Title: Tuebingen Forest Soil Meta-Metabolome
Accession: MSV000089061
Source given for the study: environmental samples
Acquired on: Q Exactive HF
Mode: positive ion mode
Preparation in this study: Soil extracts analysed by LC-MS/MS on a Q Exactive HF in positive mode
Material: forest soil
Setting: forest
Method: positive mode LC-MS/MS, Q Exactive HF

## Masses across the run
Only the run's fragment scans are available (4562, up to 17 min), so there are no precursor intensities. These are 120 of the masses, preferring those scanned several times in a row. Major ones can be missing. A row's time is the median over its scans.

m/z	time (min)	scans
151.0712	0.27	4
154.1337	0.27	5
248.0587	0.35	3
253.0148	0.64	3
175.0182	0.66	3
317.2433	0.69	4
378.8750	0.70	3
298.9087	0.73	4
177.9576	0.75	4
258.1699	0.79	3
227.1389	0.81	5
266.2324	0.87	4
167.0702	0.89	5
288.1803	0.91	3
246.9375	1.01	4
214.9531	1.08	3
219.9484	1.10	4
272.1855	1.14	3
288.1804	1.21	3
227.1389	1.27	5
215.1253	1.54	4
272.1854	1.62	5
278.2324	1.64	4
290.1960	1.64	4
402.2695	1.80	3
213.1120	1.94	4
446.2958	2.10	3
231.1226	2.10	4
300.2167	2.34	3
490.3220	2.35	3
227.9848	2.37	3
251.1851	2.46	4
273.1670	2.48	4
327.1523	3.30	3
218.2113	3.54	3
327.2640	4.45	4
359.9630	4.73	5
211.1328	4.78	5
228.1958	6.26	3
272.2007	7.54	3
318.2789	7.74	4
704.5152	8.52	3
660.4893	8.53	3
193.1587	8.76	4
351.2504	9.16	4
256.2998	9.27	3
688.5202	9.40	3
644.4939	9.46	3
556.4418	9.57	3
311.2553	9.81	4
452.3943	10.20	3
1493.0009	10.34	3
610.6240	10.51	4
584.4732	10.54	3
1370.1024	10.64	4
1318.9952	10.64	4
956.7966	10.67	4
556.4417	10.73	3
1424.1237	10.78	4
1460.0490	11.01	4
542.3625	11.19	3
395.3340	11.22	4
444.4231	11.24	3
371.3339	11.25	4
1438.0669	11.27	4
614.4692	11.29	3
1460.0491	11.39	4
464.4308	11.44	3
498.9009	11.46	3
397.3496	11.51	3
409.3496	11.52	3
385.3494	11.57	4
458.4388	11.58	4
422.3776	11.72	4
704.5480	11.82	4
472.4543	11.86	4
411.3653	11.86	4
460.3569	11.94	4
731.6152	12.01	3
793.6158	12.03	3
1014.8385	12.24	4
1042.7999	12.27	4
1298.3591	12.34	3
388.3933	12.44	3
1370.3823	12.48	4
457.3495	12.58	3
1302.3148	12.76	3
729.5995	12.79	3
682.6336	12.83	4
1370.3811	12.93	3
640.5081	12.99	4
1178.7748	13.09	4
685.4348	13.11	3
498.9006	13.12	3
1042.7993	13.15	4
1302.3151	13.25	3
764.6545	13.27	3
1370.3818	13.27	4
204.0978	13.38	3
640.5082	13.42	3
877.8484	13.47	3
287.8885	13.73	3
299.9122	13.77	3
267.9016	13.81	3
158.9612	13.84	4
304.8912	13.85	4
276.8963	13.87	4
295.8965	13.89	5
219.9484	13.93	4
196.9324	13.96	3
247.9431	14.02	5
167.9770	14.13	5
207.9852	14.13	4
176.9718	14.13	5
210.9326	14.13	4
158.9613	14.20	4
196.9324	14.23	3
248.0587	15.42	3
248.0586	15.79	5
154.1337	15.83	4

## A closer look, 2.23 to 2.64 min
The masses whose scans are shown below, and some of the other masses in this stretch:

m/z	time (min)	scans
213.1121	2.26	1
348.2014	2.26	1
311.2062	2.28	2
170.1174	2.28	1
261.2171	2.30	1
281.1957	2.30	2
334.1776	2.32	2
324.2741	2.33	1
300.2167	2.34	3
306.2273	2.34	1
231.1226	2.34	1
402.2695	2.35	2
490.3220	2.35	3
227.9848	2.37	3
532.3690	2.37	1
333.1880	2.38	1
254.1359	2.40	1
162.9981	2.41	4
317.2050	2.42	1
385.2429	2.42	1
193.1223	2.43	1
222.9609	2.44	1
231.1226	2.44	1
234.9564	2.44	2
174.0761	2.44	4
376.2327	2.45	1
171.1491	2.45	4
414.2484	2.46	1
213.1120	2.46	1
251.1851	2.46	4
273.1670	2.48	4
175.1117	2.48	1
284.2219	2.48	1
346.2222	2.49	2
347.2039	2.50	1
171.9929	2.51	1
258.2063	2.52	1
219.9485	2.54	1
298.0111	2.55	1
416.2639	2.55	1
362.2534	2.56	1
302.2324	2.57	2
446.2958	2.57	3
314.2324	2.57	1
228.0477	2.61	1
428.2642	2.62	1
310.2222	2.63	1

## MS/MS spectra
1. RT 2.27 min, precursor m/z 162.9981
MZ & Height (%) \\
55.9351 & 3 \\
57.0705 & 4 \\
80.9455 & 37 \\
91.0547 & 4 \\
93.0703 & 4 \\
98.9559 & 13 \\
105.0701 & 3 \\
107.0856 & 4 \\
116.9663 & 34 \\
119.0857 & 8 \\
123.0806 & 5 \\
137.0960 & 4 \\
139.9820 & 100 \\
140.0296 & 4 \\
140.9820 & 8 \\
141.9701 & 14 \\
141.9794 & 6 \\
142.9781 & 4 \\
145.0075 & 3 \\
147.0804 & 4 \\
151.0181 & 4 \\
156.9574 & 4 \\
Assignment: Likely inorganic or metal-containing ion. Estimated probability 0.80.

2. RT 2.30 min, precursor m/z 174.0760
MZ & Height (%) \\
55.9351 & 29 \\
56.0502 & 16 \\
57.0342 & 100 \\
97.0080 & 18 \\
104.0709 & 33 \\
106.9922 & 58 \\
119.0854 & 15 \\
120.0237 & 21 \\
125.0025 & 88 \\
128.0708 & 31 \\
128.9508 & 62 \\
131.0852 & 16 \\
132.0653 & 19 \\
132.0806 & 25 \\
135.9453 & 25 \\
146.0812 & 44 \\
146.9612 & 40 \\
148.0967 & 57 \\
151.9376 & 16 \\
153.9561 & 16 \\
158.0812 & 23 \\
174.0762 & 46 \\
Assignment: Ion formula probably C7H12NO4+. Some main peaks are unassigned, so the spectrum may be mixed.

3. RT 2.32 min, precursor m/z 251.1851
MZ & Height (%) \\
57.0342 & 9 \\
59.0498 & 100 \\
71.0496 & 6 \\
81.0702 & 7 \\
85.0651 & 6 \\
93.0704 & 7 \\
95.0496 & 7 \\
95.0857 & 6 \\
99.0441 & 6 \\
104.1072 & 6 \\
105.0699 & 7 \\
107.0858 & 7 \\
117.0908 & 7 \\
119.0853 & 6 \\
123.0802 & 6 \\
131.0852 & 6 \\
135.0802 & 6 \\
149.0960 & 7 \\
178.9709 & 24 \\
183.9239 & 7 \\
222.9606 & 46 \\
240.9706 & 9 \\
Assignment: Likely formula C12H26O5 ([M+H]+, ion C12H27O5+). Estimated probability 0.95.
Ranked candidates for C12H26O5 [M+H]+:
  Tetrapropylene glycol, CC(O)COC(C)COC(C)COC(C)CO 36%
  something else 64%
Assigned peaks:
  57.0342: C3H5O+
  59.0498: C3H7O+
  71.0496: C4H7O+
  81.0702: C6H9+
  85.0651: C5H9O+
  93.0704: C7H9+
  95.0496: C6H7O+
  95.0857: C7H11+
  99.0441: C5H7O2+
  105.0699: C8H9+
  107.0858: C8H11+
  117.0908: C6H13O2+
  119.0853: C9H11+
  123.0802: C8H11O+
  131.0852: C10H11+
  135.0802: C9H11O+
  149.0960: C10H13O+

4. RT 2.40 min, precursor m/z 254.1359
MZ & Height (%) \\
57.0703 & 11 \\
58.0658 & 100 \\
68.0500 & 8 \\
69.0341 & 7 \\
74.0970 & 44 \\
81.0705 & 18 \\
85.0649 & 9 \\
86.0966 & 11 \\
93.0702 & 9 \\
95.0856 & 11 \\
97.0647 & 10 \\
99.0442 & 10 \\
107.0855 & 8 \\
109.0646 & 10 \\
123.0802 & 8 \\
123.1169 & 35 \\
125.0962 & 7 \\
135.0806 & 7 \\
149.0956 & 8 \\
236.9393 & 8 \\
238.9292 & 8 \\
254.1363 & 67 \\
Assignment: Ion formula probably C11H21NNaO4+. Another ion of the same compound would help confirm this. Estimated probability 0.66.
Assigned peaks:
  57.0703: C4H9+
  58.0658: C3H8N+
  68.0500: C4H6N+
  69.0341: C4H5O+
  74.0970: C4H12N+
  81.0705: C6H9+
  85.0649: C5H9O+
  86.0966: C5H12N+
  93.0702: C7H9+
  95.0856: C7H11+
  97.0647: C6H9O+
  99.0442: C5H7O2+
  107.0855: C8H11+
  109.0646: C7H9O+
  123.0802: C8H11O+
  123.1169: C9H15+
  125.0962: C8H13O+
  135.0806: C9H11O+
  149.0956: C10H13O+
  254.1363: C11H21NNaO4+ precursor

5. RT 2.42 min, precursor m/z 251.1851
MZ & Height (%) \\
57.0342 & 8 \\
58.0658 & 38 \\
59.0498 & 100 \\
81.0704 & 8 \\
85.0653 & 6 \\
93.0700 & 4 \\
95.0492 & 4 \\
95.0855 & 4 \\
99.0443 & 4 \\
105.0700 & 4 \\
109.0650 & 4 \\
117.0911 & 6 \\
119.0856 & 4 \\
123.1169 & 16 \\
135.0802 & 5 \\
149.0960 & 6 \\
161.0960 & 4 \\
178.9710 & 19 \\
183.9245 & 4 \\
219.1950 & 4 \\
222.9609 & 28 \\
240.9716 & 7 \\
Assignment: Likely formula C12H26O5 ([M+H]+, ion C12H27O5+). Estimated probability 0.93.
Ranked candidates for C12H26O5 [M+H]+:
  Tetrapropylene glycol, CC(O)COC(C)COC(C)COC(C)CO 36%
  something else 64%
Assigned peaks:
  57.0342: C3H5O+
  59.0498: C3H7O+
  81.0704: C6H9+
  85.0653: C5H9O+
  95.0492: C6H7O+
  117.0911: C6H13O2+
  119.0856: C9H11+
  123.1169: C9H15+
  135.0802: C9H11O+
  149.0960: C10H13O+

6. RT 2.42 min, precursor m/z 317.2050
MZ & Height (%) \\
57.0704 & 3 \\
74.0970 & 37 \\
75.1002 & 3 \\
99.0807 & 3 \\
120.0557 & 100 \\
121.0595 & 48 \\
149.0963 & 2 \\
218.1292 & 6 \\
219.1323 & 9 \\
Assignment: Low-mass fragments fit 120.0557 C6H6N3+, 74.0970 C4H12N+. No confident formula. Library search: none.

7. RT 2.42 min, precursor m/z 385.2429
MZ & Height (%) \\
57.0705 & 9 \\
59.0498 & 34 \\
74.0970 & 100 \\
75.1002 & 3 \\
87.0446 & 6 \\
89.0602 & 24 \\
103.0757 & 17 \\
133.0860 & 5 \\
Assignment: Ion formula probably C17H37O9+. Some main peaks are unassigned, so the spectrum may be mixed.

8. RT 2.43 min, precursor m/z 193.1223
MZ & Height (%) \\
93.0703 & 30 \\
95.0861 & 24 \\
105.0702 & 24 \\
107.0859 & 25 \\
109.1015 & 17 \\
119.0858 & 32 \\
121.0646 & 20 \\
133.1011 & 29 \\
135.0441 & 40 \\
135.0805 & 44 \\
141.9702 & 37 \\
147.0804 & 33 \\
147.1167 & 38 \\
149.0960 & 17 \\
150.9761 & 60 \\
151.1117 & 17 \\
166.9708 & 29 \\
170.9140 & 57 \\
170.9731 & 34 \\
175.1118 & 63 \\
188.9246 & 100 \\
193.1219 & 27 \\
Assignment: The ion is C12H17O2+. Estimated probability 0.99.
Ranked candidates for C12H16O2 [M+H]+:
  5,8a-dimethyl-3,4,7,8-tetrahydro-2H-naphthalene-1,6-dione, CC1=C2CCCC(=O)C2(C)CCC1=O 14%
  1,3-dimethyltricyclo[4.3.1.03,7]decane-2,5-dione, CC12CCC3C(C1)C(=O)CC3(C)C2=O 7%
  something else 79%
Assigned peaks:
  93.0703: C7H9+
  95.0861: C7H11+ (C5H6O2 lost)
  105.0702: C8H9+ (C4H8O2 lost)
  107.0859: C8H11+ (C4H6O2 lost)
  109.1015: C8H13+ (C4H4O2 lost)
  119.0858: C9H11+ (C3H6O2 lost)
  121.0646: C8H9O+ (C4H8O lost)
  133.1011: C10H13+ (C2H4O2 lost)
  135.0441: C8H7O2+ (C4H10 lost)
  135.0805: C9H11O+ (C3H6O lost)
  147.0804: C10H11O+ (C2H6O lost)
  147.1167: C11H15+ (CH2O2 lost)
  149.0960: C10H13O+ (C2H4O lost)
  151.1117: C10H15O+ (C2H2O lost)
  175.1118: C12H15O+ (H2O lost)
  193.1219: C12H17O2+ precursor

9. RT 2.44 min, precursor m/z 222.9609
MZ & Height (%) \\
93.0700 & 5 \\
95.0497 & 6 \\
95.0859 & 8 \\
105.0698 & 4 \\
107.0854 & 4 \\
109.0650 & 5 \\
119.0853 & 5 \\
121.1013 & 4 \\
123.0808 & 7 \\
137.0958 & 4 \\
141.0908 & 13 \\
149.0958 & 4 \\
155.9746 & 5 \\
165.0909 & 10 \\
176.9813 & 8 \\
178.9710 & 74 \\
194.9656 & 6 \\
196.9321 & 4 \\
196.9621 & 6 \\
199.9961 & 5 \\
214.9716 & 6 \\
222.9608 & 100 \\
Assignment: Mass differences fit CO2 to 178.9710. No confident formula. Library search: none.

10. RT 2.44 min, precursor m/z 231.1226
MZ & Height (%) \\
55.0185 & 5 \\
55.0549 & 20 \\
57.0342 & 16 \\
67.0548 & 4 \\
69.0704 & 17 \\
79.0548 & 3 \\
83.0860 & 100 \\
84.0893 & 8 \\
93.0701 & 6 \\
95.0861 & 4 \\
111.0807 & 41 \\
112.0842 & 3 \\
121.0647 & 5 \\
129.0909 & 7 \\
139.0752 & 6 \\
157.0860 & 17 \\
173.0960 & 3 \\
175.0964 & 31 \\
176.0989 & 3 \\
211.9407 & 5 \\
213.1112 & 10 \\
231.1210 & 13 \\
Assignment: Likely formula C11H18O5 ([M+H]+, ion C11H19O5+). Estimated probability 0.85.
Ranked candidates for C11H18O5 [M+H]+:
  8-(oxiran-2-ylmethoxy)-8-oxooctanoic acid, O=C(O)CCCCCCC(=O)OCC1CO1 29%
  something else 71%
Assigned peaks:
  55.0185: C3H3O+
  55.0549: C4H7+
  57.0342: C3H5O+
  67.0548: C5H7+
  69.0704: C5H9+
  83.0860: C6H11+
  93.0701: C7H9+
  95.0861: C7H11+
  111.0807: C7H11O+
  121.0647: C8H9O+
  129.0909: C7H13O2+
  139.0752: C8H11O2+ (C3H8O3 lost)
  157.0860: C8H13O3+ (C3H6O2 lost)
  175.0964: C8H15O4+ (C3H4O lost)
  231.1210: C11H19O5+ precursor

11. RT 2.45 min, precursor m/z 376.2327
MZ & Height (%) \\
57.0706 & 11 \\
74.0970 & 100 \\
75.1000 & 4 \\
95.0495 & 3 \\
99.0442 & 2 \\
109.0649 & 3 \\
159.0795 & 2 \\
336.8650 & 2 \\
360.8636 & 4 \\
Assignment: Ion formula probably C18H34NO7+. Another ion of the same compound would help confirm this. Estimated probability 0.83.
Assigned peaks:
  57.0706: C4H9+
  74.0970: C4H12N+

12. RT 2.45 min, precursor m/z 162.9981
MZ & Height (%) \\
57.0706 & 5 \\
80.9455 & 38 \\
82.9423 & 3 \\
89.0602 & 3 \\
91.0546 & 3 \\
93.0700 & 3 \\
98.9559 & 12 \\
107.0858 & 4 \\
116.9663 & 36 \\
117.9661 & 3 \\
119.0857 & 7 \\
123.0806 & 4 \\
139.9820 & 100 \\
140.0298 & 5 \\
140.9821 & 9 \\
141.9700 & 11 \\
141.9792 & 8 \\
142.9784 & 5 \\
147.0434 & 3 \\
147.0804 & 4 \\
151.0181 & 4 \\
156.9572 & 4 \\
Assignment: Likely inorganic or metal-containing ion. Estimated probability 0.80.

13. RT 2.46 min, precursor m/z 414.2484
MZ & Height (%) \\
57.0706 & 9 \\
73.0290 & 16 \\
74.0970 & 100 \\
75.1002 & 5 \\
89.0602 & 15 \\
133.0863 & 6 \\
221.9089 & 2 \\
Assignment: Ion formula probably C21H36NO7+. Another ion of the same compound would help confirm this. Estimated probability 0.72.
Assigned peaks:
  57.0706: C4H9+
  73.0290: C3H5O2+
  74.0970: C4H12N+
  89.0602: C4H9O2+
  133.0863: C6H13O3+

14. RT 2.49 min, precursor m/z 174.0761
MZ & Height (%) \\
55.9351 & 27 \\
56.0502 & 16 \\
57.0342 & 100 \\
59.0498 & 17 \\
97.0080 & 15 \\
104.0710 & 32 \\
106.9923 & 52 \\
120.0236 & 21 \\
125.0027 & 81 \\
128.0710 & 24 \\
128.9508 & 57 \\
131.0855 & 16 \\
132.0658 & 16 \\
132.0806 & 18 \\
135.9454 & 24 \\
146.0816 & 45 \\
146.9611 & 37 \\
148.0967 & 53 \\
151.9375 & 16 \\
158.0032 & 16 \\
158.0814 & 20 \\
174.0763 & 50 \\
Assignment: Ion formula probably C7H12NO4+. Some main peaks are unassigned, so the spectrum may be mixed.

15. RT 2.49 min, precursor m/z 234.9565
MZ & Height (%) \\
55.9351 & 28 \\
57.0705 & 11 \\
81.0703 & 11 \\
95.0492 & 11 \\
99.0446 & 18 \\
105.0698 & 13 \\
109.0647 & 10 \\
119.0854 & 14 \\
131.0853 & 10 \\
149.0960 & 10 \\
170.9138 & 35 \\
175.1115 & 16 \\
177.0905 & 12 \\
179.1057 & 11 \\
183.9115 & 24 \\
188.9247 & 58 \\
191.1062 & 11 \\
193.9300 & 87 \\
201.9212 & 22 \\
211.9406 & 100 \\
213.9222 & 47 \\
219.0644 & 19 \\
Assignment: Likely iron adduct ion: FeC5H8N2O3Cl+. Estimated probability 0.69.

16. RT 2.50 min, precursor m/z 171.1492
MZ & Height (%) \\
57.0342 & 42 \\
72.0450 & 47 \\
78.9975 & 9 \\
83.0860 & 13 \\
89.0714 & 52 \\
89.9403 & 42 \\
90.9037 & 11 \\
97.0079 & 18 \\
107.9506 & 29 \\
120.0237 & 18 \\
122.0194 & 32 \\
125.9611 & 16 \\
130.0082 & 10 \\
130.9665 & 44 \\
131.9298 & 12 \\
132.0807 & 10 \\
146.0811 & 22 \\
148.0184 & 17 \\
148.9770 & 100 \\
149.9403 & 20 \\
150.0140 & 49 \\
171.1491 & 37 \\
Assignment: The ion is C9H19N2O+. Some main peaks are unassigned, so the spectrum may be mixed.

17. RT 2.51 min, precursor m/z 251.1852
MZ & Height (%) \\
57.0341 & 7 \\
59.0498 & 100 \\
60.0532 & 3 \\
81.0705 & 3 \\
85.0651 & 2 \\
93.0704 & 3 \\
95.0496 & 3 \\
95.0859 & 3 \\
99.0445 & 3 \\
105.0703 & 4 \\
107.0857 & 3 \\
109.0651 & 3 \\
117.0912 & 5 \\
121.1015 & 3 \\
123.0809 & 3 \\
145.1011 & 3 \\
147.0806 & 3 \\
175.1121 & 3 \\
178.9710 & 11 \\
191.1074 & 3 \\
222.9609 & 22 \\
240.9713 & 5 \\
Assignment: Tentatively Tetrapropylene glycol, CC(O)COC(C)COC(C)COC(C)CO or a related isomer (C12H26O5, [M+H]+). Estimated probability 0.50.
Ranked candidates for C12H26O5 [M+H]+:
  Tetrapropylene glycol, CC(O)COC(C)COC(C)COC(C)CO 36%
  something else 64%
Assigned peaks:
  57.0341: C3H5O+
  59.0498: C3H7O+
  117.0912: C6H13O2+

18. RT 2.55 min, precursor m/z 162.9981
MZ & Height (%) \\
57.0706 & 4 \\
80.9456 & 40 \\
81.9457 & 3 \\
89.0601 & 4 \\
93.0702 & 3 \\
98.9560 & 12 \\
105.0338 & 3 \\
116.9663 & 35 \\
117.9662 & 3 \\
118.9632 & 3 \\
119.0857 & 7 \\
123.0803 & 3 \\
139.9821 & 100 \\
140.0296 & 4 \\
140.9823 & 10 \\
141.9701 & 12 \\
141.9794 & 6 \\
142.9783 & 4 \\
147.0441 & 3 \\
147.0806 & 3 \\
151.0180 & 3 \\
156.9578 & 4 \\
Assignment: Likely inorganic or metal-containing ion. Estimated probability 0.80.

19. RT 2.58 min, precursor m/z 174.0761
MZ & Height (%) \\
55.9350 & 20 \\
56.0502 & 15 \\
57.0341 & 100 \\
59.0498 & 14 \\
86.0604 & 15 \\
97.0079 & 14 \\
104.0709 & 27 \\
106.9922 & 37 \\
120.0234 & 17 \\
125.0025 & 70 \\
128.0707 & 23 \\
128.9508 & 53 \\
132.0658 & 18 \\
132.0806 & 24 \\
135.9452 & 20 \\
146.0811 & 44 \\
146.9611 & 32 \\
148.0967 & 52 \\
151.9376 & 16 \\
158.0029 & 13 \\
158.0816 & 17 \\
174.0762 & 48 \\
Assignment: Ion formula probably C7H12NO4+. Some main peaks are unassigned, so the spectrum may be mixed.

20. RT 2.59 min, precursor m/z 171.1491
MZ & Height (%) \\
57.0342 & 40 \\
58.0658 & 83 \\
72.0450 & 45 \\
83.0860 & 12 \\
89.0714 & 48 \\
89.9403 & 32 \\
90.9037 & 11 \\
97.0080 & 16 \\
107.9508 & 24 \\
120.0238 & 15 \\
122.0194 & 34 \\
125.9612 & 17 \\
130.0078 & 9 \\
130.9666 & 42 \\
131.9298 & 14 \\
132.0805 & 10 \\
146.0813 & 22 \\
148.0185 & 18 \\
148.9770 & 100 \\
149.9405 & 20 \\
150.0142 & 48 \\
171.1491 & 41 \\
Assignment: The ion is C9H19N2O+. This scan alone may not settle the call. Some main peaks are unassigned, so the spectrum may be mixed.

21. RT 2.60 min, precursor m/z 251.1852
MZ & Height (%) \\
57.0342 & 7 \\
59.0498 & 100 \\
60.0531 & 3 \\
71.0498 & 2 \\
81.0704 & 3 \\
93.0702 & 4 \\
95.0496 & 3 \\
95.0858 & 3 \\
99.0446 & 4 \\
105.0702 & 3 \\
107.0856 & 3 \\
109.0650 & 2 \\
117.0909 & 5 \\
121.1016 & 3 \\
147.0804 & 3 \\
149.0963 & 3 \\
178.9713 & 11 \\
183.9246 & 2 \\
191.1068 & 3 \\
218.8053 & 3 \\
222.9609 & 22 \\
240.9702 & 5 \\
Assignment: Tentatively Tetrapropylene glycol, CC(O)COC(C)COC(C)COC(C)CO or a related isomer (C12H26O5, [M+H]+). Estimated probability 0.50.
Ranked candidates for C12H26O5 [M+H]+:
  Tetrapropylene glycol, CC(O)COC(C)COC(C)COC(C)CO 36%
  something else 64%
Assigned peaks:
  57.0342: C3H5O+
  59.0498: C3H7O+
  117.0909: C6H13O2+

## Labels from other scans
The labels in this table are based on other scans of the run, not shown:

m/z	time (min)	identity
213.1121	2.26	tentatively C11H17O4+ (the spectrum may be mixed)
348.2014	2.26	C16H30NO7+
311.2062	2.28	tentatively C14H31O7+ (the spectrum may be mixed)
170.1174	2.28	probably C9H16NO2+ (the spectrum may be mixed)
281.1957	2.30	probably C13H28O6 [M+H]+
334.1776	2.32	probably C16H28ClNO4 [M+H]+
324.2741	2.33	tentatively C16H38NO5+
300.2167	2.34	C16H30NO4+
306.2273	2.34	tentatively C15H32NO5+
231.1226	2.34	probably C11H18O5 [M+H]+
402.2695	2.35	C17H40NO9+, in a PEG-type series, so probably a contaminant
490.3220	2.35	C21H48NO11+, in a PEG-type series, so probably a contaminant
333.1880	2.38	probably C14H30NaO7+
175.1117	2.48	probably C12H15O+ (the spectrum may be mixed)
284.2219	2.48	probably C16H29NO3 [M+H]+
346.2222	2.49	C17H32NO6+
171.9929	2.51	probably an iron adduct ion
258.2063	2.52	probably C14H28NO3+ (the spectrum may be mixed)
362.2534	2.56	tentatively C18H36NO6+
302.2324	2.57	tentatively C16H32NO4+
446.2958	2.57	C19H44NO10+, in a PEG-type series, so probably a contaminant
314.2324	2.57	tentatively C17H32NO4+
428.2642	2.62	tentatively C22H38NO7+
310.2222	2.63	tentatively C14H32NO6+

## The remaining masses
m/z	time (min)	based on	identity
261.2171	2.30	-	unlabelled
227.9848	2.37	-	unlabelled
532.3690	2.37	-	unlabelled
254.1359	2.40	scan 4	tentatively C11H21NNaO4+
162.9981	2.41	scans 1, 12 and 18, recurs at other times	probably an inorganic or metal-containing ion (perhaps background, or a peak's tail)
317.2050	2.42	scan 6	unlabelled
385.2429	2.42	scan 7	tentatively C17H37O9+ (the spectrum may be mixed)
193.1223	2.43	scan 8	C12H17O2+
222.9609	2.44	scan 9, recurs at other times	unlabelled (perhaps background, or a peak's tail)
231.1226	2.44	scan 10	probably C11H18O5 [M+H]+
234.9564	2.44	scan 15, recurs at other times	probably an iron adduct ion (perhaps background, or a peak's tail)
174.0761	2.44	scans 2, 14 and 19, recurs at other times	tentatively C7H12NO4+ (the spectrum may be mixed) (perhaps background, or a peak's tail)
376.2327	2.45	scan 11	tentatively C18H34NO7+
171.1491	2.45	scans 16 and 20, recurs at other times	probably C9H19N2O+ (the spectrum may be mixed) (perhaps background, or a peak's tail)
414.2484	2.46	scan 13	tentatively C21H36NO7+
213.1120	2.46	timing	probably [M+H-H2O]+ of the molecule that gives 231.1226 (C11H18O5)
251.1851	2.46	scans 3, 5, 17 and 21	tentatively Tetrapropylene glycol or an isomer, C12H26O5 [M+H]+, usually a lab contaminant
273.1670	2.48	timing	probably [M+Na]+ of the molecule that gives 251.1851 (tentatively Tetrapropylene glycol or an isomer), usually a lab contaminant
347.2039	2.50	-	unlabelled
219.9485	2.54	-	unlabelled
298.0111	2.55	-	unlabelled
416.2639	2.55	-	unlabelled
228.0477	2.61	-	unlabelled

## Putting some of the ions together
- At 2.44 min, 2 masses probably come from one molecule, C11H18O5: 231.1226 [M+H]+ and 213.1120 [M+H-H2O]+.
- At 2.46 min, 2 masses probably come from one molecule, tentatively Tetrapropylene glycol or an isomer (C12H26O5), usually a lab contaminant: 251.1851 [M+H]+ and 273.1670 [M+Na]+.